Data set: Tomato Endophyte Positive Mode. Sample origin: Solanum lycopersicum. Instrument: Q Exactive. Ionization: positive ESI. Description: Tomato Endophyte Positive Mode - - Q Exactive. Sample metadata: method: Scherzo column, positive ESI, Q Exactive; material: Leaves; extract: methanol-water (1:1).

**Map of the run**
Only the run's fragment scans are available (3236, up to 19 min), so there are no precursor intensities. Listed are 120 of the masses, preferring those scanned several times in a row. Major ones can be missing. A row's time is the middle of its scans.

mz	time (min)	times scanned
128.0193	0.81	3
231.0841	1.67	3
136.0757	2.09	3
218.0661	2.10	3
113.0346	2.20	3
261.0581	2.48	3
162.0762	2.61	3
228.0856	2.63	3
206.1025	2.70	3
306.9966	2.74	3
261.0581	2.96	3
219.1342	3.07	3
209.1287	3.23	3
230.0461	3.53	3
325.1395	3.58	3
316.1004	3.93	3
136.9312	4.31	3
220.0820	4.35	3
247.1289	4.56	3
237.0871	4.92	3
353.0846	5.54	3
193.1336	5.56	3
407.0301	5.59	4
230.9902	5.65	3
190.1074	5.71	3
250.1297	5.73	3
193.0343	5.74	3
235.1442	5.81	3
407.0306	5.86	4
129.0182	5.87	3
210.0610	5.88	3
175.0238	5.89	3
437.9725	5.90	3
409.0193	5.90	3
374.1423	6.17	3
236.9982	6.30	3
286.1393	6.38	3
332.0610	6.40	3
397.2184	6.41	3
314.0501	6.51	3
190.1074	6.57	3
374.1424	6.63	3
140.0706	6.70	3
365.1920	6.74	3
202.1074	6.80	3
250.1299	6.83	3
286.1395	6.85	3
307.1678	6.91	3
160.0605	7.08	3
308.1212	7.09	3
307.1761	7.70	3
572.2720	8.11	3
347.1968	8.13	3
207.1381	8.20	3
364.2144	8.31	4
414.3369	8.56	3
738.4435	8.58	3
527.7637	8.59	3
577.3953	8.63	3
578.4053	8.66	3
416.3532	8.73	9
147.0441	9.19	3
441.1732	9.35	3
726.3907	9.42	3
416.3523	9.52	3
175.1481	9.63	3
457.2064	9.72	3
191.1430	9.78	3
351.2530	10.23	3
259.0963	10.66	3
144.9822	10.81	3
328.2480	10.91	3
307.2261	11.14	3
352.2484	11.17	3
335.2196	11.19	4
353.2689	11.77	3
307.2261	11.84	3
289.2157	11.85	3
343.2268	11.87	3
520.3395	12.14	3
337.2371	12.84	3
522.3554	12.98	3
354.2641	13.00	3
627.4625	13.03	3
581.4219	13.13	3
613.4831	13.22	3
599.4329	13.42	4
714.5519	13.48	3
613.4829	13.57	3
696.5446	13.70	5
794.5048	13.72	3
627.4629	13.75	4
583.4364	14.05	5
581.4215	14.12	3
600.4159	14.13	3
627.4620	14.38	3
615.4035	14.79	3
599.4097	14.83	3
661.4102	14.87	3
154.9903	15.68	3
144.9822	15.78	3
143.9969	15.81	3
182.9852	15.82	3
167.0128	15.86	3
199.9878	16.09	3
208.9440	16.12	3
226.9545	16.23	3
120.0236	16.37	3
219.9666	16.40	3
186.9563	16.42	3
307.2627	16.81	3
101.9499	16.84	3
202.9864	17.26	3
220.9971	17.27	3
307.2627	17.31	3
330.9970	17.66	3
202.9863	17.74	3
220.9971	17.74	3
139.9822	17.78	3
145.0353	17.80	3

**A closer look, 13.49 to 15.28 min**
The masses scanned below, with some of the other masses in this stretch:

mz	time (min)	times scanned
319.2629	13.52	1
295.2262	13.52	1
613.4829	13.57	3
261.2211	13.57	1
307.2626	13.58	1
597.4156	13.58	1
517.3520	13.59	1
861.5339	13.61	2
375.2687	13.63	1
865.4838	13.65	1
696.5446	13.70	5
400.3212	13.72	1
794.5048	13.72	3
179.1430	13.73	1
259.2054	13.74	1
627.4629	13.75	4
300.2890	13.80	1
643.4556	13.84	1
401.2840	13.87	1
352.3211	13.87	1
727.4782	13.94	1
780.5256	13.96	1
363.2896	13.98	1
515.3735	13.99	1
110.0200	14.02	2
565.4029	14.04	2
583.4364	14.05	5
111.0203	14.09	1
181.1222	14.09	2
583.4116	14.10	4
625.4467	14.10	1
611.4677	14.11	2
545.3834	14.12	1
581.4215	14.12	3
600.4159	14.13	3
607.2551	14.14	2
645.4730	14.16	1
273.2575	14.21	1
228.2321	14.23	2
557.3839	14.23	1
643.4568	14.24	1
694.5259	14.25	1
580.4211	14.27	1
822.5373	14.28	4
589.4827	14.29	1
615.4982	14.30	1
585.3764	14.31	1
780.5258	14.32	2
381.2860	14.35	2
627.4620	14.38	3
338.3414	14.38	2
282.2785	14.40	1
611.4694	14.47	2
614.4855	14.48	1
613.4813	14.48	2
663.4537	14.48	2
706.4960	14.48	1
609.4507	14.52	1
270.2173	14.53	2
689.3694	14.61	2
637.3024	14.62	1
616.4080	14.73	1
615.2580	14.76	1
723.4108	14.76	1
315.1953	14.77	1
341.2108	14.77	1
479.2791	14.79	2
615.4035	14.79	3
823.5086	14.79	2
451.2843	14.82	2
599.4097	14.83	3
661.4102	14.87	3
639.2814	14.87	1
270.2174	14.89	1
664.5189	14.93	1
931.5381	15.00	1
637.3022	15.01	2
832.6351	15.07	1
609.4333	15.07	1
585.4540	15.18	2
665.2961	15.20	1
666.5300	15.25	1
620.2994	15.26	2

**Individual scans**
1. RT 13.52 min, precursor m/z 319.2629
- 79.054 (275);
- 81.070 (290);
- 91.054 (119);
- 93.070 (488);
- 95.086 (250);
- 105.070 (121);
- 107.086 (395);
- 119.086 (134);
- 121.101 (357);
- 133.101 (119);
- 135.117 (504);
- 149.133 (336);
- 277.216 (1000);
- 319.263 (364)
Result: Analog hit: FA 18:3;O | [M+H-H2O]+ | delta +42.0470 | +C3H6. That gives C21H35O2+. Suggests C3H6 more (longer chain). Treat the relationship as a lead only.
Annotated peaks:
  79.054 = C6H7+
  81.070 = C6H9+
  91.054 = C7H7+
  93.070 = C7H9+
  95.086 = C7H11+
  105.070 = C8H9+
  107.086 = C8H11+
  119.086 = C9H11+
  121.101 = C9H13+
  133.101 = C10H13+
  135.117 = C10H15+
  149.133 = C11H17+
  277.216 = C18H29O2+ (C3H6 lost)
  319.263 = precursor

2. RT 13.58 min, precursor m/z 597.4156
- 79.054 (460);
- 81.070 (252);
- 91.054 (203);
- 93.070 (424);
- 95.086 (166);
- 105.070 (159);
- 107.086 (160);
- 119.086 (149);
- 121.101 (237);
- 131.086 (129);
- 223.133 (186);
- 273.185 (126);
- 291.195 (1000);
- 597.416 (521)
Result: Tentative composition C37H57O6+.
Annotated peaks:
  79.054 = C6H7+
  81.070 = C6H9+
  91.054 = C7H7+
  93.070 = C7H9+
  95.086 = C7H11+
  105.070 = C8H9+
  107.086 = C8H11+
  119.086 = C9H11+
  121.101 = C9H13+
  131.086 = C10H11+
  223.133 = C13H19O3+
  273.185 = C18H25O2+
  291.195 = C18H27O3+
  597.416 = precursor

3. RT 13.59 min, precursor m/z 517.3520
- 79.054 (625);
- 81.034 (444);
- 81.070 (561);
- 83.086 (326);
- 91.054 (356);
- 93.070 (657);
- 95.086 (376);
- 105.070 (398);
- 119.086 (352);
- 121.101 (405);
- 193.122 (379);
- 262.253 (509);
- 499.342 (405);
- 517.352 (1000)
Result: Composition C31H49O6+; not identified further.
Annotated peaks:
  79.054 = C6H7+
  81.034 = C5H5O+
  81.070 = C6H9+
  83.086 = C6H11+
  91.054 = C7H7+
  93.070 = C7H9+
  95.086 = C7H11+
  105.070 = C8H9+
  119.086 = C9H11+
  121.101 = C9H13+
  193.122 = C12H17O2+
  499.342 = C31H47O5+ (H2O lost)
  517.352 = precursor

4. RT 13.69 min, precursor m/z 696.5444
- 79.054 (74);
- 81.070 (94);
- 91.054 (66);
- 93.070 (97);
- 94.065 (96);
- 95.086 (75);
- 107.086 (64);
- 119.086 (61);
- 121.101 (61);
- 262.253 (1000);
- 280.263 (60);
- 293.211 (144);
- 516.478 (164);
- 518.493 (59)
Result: Level 3: C40H73NO8 | [M+H]+ | HexCer 18:2;O2/16:1 or isomer. Belongs to hexosylceramide.
Annotated peaks:
  91.054 = C7H7+
  93.070 = C7H9+
  94.065 = C6H8N+
  95.086 = C7H11+
  107.086 = C8H11+
  119.086 = C9H11+
  121.101 = C9H13+
  262.253 = C18H32N+
  280.263 = C18H34NO+
  516.478 = C34H62NO2+
  518.493 = C34H64NO2+

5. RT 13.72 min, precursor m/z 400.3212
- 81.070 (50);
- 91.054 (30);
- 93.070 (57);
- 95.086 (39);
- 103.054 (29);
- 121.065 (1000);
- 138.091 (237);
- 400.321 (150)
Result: [M+H]+ of FA 18:2 amide of tyramine, C26H41NO2; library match, given at the level the spectrum supports. (N-acyl amide).
Annotated peaks:
  81.070 = C6H9+
  91.054 = C7H7+
  93.070 = C7H9+
  95.086 = C7H11+
  103.054 = C8H7+
  121.065 = C8H9O+
  138.091 = C8H12NO+
  400.321 = precursor

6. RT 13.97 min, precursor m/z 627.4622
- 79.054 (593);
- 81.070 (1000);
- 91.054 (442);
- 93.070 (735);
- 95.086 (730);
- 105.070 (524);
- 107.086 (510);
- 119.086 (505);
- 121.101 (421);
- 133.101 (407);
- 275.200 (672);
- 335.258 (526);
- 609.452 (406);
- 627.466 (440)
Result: Tentative composition C39H63O6+.
Annotated peaks:
  79.054 = C6H7+
  81.070 = C6H9+
  91.054 = C7H7+
  93.070 = C7H9+
  95.086 = C7H11+
  105.070 = C8H9+
  107.086 = C8H11+
  119.086 = C9H11+
  121.101 = C9H13+
  133.101 = C10H13+
  275.200 = C18H27O2+
  335.258 = C21H35O3+
  609.452 = C39H61O5+ (H2O lost)
  627.466 = precursor

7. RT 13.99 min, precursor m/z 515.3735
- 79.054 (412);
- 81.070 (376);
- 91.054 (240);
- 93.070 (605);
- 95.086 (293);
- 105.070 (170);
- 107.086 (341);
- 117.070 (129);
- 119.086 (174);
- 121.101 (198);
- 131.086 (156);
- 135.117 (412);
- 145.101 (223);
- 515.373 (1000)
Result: Composition C32H51O5+; not identified further.
Annotated peaks:
  79.054 = C6H7+
  81.070 = C6H9+
  91.054 = C7H7+
  93.070 = C7H9+
  95.086 = C7H11+
  105.070 = C8H9+
  107.086 = C8H11+
  117.070 = C9H9+
  119.086 = C9H11+
  121.101 = C9H13+
  131.086 = C10H11+
  135.117 = C10H15+
  145.101 = C11H13+
  515.373 = precursor

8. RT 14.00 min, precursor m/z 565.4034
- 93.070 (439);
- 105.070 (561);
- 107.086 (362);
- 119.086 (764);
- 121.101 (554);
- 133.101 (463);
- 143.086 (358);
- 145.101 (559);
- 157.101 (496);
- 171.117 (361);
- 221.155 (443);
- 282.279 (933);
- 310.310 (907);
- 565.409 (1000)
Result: Low-mass fragments fit 171.117 C13H15+, 157.101 C12H13+, 145.101 C11H13+, 143.086 C11H11+, 133.101 C10H13+, 121.101 C9H13+, 119.086 C9H11+, 107.086 C8H11+, 105.070 C8H9+, 93.070 C7H9+. Formula candidates: C32H57N2O4S+, score 0.10. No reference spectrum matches.

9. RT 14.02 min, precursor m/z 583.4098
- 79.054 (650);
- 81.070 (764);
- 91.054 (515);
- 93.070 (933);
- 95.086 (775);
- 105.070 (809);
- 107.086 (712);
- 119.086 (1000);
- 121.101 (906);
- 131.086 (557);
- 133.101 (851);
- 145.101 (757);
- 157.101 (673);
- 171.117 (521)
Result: Low-mass fragments fit 171.117 C13H15+, 157.101 C12H13+, 145.101 C11H13+, 133.101 C10H13+, 131.086 C10H11+, 121.101 C9H13+, 119.086 C9H11+, 107.086 C8H11+, 105.070 C8H9+, 95.086 C7H11+, 93.070 C7H9+, 91.054 C7H7+, 81.070 C6H9+, 79.054 C6H7+. Formula candidates: C35H55N2O5+, score 0.35. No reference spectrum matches.

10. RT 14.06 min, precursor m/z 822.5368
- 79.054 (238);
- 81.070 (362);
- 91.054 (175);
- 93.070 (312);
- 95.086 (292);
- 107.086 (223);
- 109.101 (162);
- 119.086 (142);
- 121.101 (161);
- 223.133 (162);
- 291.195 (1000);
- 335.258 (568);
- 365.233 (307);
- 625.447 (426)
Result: Ion C45H76NO12+, likely [M+NH4]+ of C45H72O12; structure open.
Annotated peaks:
  79.054 = C6H7+
  81.070 = C6H9+
  91.054 = C7H7+
  93.070 = C7H9+
  95.086 = C7H11+
  107.086 = C8H11+
  109.101 = C8H13+
  119.086 = C9H11+
  121.101 = C9H13+
  223.133 = C13H19O3+
  291.195 = C18H27O3+
  335.258 = C21H35O3+
  365.233 = C21H33O5+
  625.447 = C39H61O6+

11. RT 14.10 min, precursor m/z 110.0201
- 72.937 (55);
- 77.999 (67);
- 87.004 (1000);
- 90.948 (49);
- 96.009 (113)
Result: Likely inorganic or metal-containing ion.

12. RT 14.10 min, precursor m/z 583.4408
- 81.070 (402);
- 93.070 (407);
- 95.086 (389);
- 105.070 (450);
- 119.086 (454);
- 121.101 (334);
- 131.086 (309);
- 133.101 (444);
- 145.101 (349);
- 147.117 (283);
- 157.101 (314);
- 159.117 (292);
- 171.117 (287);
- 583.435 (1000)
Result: Formula candidates: C30H63O10+, score 0.71. The first would be C30H62O10 as [M+H]+. Under C30H63O10+: peaks explained: 171.117 C13H15+, 159.117 C12H15+, 157.101 C12H13+, 147.117 C11H15+, 145.101 C11H13+, 133.101 C10H13+, 131.086 C10H11+, 121.101 C9H13+, 119.086 C9H11+, 105.070 C8H9+, 95.086 C7H11+, 93.070 C7H9+, 81.070 C6H9+. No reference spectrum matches.

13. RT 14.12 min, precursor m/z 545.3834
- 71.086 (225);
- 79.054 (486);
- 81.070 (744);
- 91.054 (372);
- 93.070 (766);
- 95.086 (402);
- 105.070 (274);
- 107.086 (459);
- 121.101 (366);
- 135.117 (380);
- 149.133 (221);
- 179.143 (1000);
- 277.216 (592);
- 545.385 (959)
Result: Composition C33H53O6+; not identified further.
Annotated peaks:
  71.086 = C5H11+
  79.054 = C6H7+
  81.070 = C6H9+
  91.054 = C7H7+
  93.070 = C7H9+
  95.086 = C7H11+
  105.070 = C8H9+
  107.086 = C8H11+
  121.101 = C9H13+
  135.117 = C10H15+
  149.133 = C11H17+
  179.143 = C12H19O+
  277.216 = C18H29O2+
  545.385 = precursor

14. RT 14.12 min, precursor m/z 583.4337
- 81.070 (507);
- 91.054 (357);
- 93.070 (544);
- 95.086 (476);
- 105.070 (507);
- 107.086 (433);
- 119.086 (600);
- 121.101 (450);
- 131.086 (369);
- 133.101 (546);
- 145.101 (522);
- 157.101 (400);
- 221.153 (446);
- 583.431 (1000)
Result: Low-mass fragments fit 157.101 C12H13+, 145.101 C11H13+, 133.101 C10H13+, 131.086 C10H11+, 121.101 C9H13+, 119.086 C9H11+, 107.086 C8H11+, 105.070 C8H9+, 95.086 C7H11+, 93.070 C7H9+, 91.054 C7H7+, 81.070 C6H9+. Formula candidates: C37H59O5+, score 0.26. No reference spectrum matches.

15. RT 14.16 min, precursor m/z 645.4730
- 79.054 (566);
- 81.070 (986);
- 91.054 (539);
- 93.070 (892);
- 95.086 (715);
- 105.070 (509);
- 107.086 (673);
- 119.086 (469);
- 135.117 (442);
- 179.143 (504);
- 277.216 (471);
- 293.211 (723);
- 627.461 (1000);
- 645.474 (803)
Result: Tentative composition C39H65O7+.
Annotated peaks:
  79.054 = C6H7+
  81.070 = C6H9+
  91.054 = C7H7+
  93.070 = C7H9+
  95.086 = C7H11+
  105.070 = C8H9+
  107.086 = C8H11+
  119.086 = C9H11+
  135.117 = C10H15+
  179.143 = C12H19O+
  277.216 = C18H29O2+
  293.211 = C18H29O3+
  627.461 = C39H63O6+ (H2O lost)
  645.474 = precursor

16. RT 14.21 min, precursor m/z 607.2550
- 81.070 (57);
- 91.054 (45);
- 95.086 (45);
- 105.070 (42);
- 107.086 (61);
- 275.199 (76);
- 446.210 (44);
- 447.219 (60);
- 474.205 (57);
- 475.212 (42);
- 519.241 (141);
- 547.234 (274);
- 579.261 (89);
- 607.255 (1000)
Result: Tentative composition C35H35N4O6+. This scan alone may not settle the call.
Annotated peaks:
  81.070 = C6H9+
  91.054 = C7H7+
  95.086 = C7H11+
  105.070 = C8H9+
  107.086 = C8H11+
  547.234 = C33H31N4O4+ (C2H4O2 lost)
  579.261 = C34H35N4O5+ (CO lost)
  607.255 = precursor

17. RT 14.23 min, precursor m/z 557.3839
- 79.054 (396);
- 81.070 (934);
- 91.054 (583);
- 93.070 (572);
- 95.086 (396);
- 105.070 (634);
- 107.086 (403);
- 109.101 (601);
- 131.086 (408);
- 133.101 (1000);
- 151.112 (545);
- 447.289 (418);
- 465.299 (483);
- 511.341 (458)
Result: Composition C34H53O6+; not identified further.
Annotated peaks:
  79.054 = C6H7+
  81.070 = C6H9+
  91.054 = C7H7+
  93.070 = C7H9+
  95.086 = C7H11+
  105.070 = C8H9+
  107.086 = C8H11+
  109.101 = C8H13+
  131.086 = C10H11+
  133.101 = C10H13+
  151.112 = C10H15O+
  511.341 = C32H47O5+ (C2H6O lost)

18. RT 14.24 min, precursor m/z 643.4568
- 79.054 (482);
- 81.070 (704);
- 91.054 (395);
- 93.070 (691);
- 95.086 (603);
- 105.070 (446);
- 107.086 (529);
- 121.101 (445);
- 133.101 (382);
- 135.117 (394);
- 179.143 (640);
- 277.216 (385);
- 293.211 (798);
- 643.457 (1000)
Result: Composition C39H63O7+; not identified further.
Annotated peaks:
  79.054 = C6H7+
  81.070 = C6H9+
  91.054 = C7H7+
  93.070 = C7H9+
  95.086 = C7H11+
  105.070 = C8H9+
  107.086 = C8H11+
  121.101 = C9H13+
  133.101 = C10H13+
  135.117 = C10H15+
  179.143 = C12H19O+
  277.216 = C18H29O2+
  293.211 = C18H29O3+
  643.457 = precursor

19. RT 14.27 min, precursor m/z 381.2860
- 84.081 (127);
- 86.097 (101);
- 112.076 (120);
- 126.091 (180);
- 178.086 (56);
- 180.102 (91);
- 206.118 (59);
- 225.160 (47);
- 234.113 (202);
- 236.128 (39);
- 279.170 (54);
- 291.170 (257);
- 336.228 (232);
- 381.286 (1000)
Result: Losses from the precursor: C2H7N to 336.228. Low-mass fragments fit 126.091 C7H12NO+, 86.097 C5H12N+, 84.081 C5H10N+. Formula candidates: C20H37N4O3+, score 0.17. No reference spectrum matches.

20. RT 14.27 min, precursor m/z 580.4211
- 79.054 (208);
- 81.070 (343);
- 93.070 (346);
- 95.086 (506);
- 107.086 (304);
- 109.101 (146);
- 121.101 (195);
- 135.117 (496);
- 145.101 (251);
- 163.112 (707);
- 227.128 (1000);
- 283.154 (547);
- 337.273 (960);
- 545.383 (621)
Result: Tentative composition C33H58NO7+.
Annotated peaks:
  79.054 = C6H7+
  81.070 = C6H9+
  93.070 = C7H9+
  95.086 = C7H11+
  107.086 = C8H11+
  109.101 = C8H13+
  121.101 = C9H13+
  135.117 = C10H15+
  145.101 = C11H13+
  163.112 = C11H15O+
  227.128 = C12H19O4+
  283.154 = C15H23O5+
  337.273 = C21H37O3+
  545.383 = C33H53O6+ (H2O + NH3 lost)

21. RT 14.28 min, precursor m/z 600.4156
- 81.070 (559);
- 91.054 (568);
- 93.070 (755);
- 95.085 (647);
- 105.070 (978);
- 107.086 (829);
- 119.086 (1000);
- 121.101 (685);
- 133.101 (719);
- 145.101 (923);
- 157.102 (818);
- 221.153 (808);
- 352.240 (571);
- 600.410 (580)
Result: Low-mass fragments fit 157.102 C12H13+, 145.101 C11H13+, 133.101 C10H13+, 121.101 C9H13+, 119.086 C9H11+, 107.086 C8H11+, 105.070 C8H9+, 95.085 C7H11+, 93.070 C7H9+, 91.054 C7H7+, 81.070 C6H9+. No confident formula. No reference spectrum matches.

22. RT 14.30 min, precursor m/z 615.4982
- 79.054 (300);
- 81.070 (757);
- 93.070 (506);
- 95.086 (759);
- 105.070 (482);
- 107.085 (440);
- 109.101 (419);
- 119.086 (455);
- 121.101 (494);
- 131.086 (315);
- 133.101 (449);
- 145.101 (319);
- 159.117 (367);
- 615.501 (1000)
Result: Ion C39H67O5+, likely [M+H]+ of C39H66O5; structure open. Likely class: Glycerolipids.
Annotated peaks:
  79.054 = C6H7+
  81.070 = C6H9+
  93.070 = C7H9+
  95.086 = C7H11+
  105.070 = C8H9+
  107.085 = C8H11+
  109.101 = C8H13+
  119.086 = C9H11+
  121.101 = C9H13+
  131.086 = C10H11+
  133.101 = C10H13+
  145.101 = C11H13+
  159.117 = C12H15+
  615.501 = precursor

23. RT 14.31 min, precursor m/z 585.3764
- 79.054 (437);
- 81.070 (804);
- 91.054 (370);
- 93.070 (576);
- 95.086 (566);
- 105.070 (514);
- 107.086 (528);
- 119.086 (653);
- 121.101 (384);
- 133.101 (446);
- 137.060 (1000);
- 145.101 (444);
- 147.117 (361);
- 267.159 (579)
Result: Tentative composition C33H54NaO7+.
Annotated peaks:
  79.054 = C6H7+
  81.070 = C6H9+
  91.054 = C7H7+
  93.070 = C7H9+
  95.086 = C7H11+
  105.070 = C8H9+
  107.086 = C8H11+
  119.086 = C9H11+
  121.101 = C9H13+
  133.101 = C10H13+
  137.060 = C8H9O2+
  145.101 = C11H13+
  147.117 = C11H15+
  267.159 = C15H23O4+

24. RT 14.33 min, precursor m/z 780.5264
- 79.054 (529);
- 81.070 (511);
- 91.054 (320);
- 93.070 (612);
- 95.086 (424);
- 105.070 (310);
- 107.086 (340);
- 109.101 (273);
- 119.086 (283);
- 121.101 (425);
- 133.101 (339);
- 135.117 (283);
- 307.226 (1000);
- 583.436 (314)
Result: Low-mass fragments fit 135.117 C10H15+, 133.101 C10H13+, 121.101 C9H13+, 119.086 C9H11+, 109.101 C8H13+, 107.086 C8H11+, 105.070 C8H9+, 95.086 C7H11+, 93.070 C7H9+, 91.054 C7H7+, 81.070 C6H9+, 79.054 C6H7+. No confident formula. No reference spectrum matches.

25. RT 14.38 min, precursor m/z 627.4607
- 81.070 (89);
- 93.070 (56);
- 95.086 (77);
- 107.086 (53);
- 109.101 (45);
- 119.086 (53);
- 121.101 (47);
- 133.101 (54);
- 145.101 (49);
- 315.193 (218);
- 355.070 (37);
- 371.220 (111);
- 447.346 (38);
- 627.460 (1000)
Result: Ion C37H64NaO6+, likely [M+Na]+ of C37H64O6; structure open.
Annotated peaks:
  81.070 = C6H9+
  93.070 = C7H9+
  95.086 = C7H11+
  107.086 = C8H11+
  109.101 = C8H13+
  119.086 = C9H11+
  121.101 = C9H13+
  133.101 = C10H13+
  145.101 = C11H13+
  315.193 = C18H28NaO3+
  371.220 = C21H32NaO4+
  627.460 = precursor

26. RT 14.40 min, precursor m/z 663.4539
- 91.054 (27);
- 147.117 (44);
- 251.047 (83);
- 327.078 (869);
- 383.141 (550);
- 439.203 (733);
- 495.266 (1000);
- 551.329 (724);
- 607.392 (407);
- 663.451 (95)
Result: Losses from the precursor: C4H8 to 607.392. Formula candidates: C42H64O4P+, score 0.53. The first would be C42H63O4P as [M+H]+. Under C42H64O4P+: fragments: 607.392 C38H56O4P+, 551.329 C34H48O4P+, 495.266 C30H40O4P+, 439.203 C26H32O4P+, 383.141 C22H24O4P+, 327.078 C18H16O4P+, 251.047 C12H12O4P+, 147.117 C11H15+. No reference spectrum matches.

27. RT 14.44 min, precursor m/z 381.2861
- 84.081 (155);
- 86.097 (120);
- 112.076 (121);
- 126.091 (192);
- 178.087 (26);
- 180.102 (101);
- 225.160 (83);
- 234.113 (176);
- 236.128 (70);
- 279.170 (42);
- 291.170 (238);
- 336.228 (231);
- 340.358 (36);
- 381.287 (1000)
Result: Losses from the precursor: C2H7N to 336.228. Low-mass fragments fit 126.091 C7H12NO+, 112.076 C6H10NO+, 86.097 C5H12N+, 84.081 C5H10N+. Formula candidates: C20H37N4O3+, score 0.47. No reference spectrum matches.

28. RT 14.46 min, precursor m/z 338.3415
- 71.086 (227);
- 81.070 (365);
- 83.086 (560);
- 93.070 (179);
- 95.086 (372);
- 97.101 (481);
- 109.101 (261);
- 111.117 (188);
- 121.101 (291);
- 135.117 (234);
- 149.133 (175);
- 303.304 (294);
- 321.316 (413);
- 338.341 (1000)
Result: Ion C22H44NO+, likely [M+H]+ of C22H43NO; structure open. Likely class: Fatty Acyls.
Annotated peaks:
  71.086 = C5H11+
  81.070 = C6H9+
  83.086 = C6H11+
  93.070 = C7H9+
  95.086 = C7H11+
  97.101 = C7H13+
  109.101 = C8H13+
  111.117 = C8H15+
  121.101 = C9H13+
  135.117 = C10H15+
  149.133 = C11H17+
  303.304 = C22H39+ (H2O + NH3 lost)
  321.316 = C22H41O+ (NH3 lost)
  338.341 = precursor

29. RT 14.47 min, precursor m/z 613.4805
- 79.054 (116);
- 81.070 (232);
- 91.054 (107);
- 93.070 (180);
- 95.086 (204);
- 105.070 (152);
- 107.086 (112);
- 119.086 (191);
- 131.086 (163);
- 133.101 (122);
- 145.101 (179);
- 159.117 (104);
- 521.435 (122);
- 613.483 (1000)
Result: Tentative composition C39H65O5+.
Annotated peaks:
  79.054 = C6H7+
  81.070 = C6H9+
  91.054 = C7H7+
  93.070 = C7H9+
  95.086 = C7H11+
  105.070 = C8H9+
  107.086 = C8H11+
  119.086 = C9H11+
  131.086 = C10H11+
  133.101 = C10H13+
  145.101 = C11H13+
  159.117 = C12H15+
  521.435 = C36H57O2+ (C3H8O3 lost)
  613.483 = precursor

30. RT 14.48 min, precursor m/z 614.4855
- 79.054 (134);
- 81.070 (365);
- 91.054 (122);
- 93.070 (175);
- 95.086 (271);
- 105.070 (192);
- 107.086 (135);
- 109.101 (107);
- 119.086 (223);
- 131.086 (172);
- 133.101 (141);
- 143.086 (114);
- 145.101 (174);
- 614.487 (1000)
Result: Tentative composition C39H65O5+.

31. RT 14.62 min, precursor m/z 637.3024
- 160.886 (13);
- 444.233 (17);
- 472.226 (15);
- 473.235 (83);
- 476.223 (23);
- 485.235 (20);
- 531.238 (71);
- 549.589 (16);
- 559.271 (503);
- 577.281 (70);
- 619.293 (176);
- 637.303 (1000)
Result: Losses from the precursor: H2O to 619.293, C2H4O2 to 577.281. Formula candidates: C24H49N2O17+, score 0.39; C37H41N4O6+, score 0.22. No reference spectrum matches.

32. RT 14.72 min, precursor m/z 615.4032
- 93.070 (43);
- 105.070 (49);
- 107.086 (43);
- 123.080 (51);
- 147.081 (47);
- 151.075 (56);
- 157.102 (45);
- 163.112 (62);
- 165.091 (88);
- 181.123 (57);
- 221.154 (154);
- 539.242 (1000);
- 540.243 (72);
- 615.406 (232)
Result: Low-mass fragments fit 163.112 C11H15O+, 123.080 C8H11O+. No confident formula. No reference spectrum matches.

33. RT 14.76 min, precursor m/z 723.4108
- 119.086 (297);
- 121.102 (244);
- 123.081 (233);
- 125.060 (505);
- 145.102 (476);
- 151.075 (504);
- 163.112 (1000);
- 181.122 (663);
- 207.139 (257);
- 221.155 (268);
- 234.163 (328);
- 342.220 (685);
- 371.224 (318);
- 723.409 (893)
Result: Formula candidates: C42H59O10+, score 0.74. The first would be C42H58O10 as [M+H]+. Under C42H59O10+: fragments: 371.224 C23H31O4+, 207.139 C13H19O2+, 181.122 C11H17O2+, 163.112 C11H15O+, 151.075 C9H11O2+, 145.102 C11H13+, 125.060 C7H9O2+, 123.081 C8H11O+, 121.102 C9H13+, 119.086 C9H11+. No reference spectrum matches.

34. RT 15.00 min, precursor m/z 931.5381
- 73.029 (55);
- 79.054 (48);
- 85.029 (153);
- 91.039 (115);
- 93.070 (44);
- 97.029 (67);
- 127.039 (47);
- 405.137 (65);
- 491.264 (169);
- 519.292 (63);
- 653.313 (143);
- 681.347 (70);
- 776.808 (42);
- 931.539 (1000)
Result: Low-mass fragments fit 97.029 C5H5O2+, 93.070 C7H9+, 91.039 C3H7O3+, 85.029 C4H5O2+, 79.054 C6H7+, 73.029 C3H5O2+. No confident formula. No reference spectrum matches.

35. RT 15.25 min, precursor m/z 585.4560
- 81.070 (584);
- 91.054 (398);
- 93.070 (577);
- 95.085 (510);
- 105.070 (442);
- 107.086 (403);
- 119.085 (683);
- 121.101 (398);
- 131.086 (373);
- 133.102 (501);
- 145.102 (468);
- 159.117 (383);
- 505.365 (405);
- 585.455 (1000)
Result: Low-mass fragments fit 159.117 C12H15+, 145.102 C11H13+, 133.102 C10H13+, 131.086 C10H11+, 121.101 C9H13+, 119.085 C9H11+, 107.086 C8H11+, 105.070 C8H9+, 95.085 C7H11+, 93.070 C7H9+, 91.054 C7H7+, 81.070 C6H9+. No confident formula. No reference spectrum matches.

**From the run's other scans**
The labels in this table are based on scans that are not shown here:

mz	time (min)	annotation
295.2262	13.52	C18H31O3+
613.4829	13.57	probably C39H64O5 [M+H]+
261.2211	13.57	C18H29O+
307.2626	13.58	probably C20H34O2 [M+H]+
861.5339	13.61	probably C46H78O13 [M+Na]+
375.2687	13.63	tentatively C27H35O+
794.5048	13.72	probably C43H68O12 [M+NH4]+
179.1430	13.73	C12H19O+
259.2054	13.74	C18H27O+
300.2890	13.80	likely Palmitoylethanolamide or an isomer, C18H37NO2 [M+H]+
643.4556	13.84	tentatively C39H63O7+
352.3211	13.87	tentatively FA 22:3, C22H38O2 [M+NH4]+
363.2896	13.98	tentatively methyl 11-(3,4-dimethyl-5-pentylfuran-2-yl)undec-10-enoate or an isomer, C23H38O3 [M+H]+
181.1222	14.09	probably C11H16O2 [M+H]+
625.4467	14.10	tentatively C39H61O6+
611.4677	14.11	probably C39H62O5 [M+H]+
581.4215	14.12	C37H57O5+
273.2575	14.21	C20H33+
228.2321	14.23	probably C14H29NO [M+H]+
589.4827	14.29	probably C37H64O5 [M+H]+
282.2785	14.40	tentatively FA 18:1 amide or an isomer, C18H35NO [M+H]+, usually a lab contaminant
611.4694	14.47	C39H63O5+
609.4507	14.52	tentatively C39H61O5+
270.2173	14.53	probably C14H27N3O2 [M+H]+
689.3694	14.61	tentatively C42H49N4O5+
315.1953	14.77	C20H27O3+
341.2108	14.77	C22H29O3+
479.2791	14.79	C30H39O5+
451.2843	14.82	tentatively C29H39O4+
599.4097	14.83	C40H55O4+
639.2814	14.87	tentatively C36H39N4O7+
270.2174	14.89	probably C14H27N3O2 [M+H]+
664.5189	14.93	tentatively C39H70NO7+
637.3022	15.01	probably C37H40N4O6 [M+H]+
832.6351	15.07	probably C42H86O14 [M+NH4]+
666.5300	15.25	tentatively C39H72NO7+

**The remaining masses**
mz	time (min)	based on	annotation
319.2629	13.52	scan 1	C21H35O2+
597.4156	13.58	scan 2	tentatively C37H57O6+
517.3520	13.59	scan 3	C31H49O6+
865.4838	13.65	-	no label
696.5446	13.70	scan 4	tentatively HexCer 18:2;O2/16:1 or an isomer, C40H73NO8 [M+H]+
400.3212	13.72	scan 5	putatively FA 18:2 amide of tyramine, C26H41NO2 [M+H]+
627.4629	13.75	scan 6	tentatively C39H63O6+
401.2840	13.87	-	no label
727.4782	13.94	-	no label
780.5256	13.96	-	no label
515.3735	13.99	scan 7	C32H51O5+
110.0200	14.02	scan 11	probably an inorganic or metal-containing ion
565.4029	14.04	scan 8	no label
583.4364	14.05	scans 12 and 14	no label
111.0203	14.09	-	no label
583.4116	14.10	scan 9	no label
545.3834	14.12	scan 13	C33H53O6+
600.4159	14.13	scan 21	no label
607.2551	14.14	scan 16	tentatively C35H35N4O6+
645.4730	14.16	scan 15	tentatively C39H65O7+
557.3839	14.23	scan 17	C34H53O6+
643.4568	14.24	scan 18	C39H63O7+
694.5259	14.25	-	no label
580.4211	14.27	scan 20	tentatively C33H58NO7+
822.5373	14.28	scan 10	probably C45H72O12 [M+NH4]+
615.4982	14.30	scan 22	probably C39H66O5 [M+H]+
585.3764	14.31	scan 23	tentatively C33H54NaO7+
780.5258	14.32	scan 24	no label
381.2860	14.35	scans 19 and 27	no label
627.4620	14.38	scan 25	probably C37H64O6 [M+Na]+
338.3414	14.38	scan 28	probably C22H43NO [M+H]+
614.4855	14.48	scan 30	perhaps an isotope peak of C39H65O5+
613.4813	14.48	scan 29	tentatively C39H65O5+
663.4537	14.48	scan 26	no label
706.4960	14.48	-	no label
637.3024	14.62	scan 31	no label
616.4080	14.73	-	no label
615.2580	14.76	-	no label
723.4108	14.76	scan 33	no label
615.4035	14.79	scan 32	no label
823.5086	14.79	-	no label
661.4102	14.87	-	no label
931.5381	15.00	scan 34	no label
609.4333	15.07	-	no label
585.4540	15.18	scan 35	no label
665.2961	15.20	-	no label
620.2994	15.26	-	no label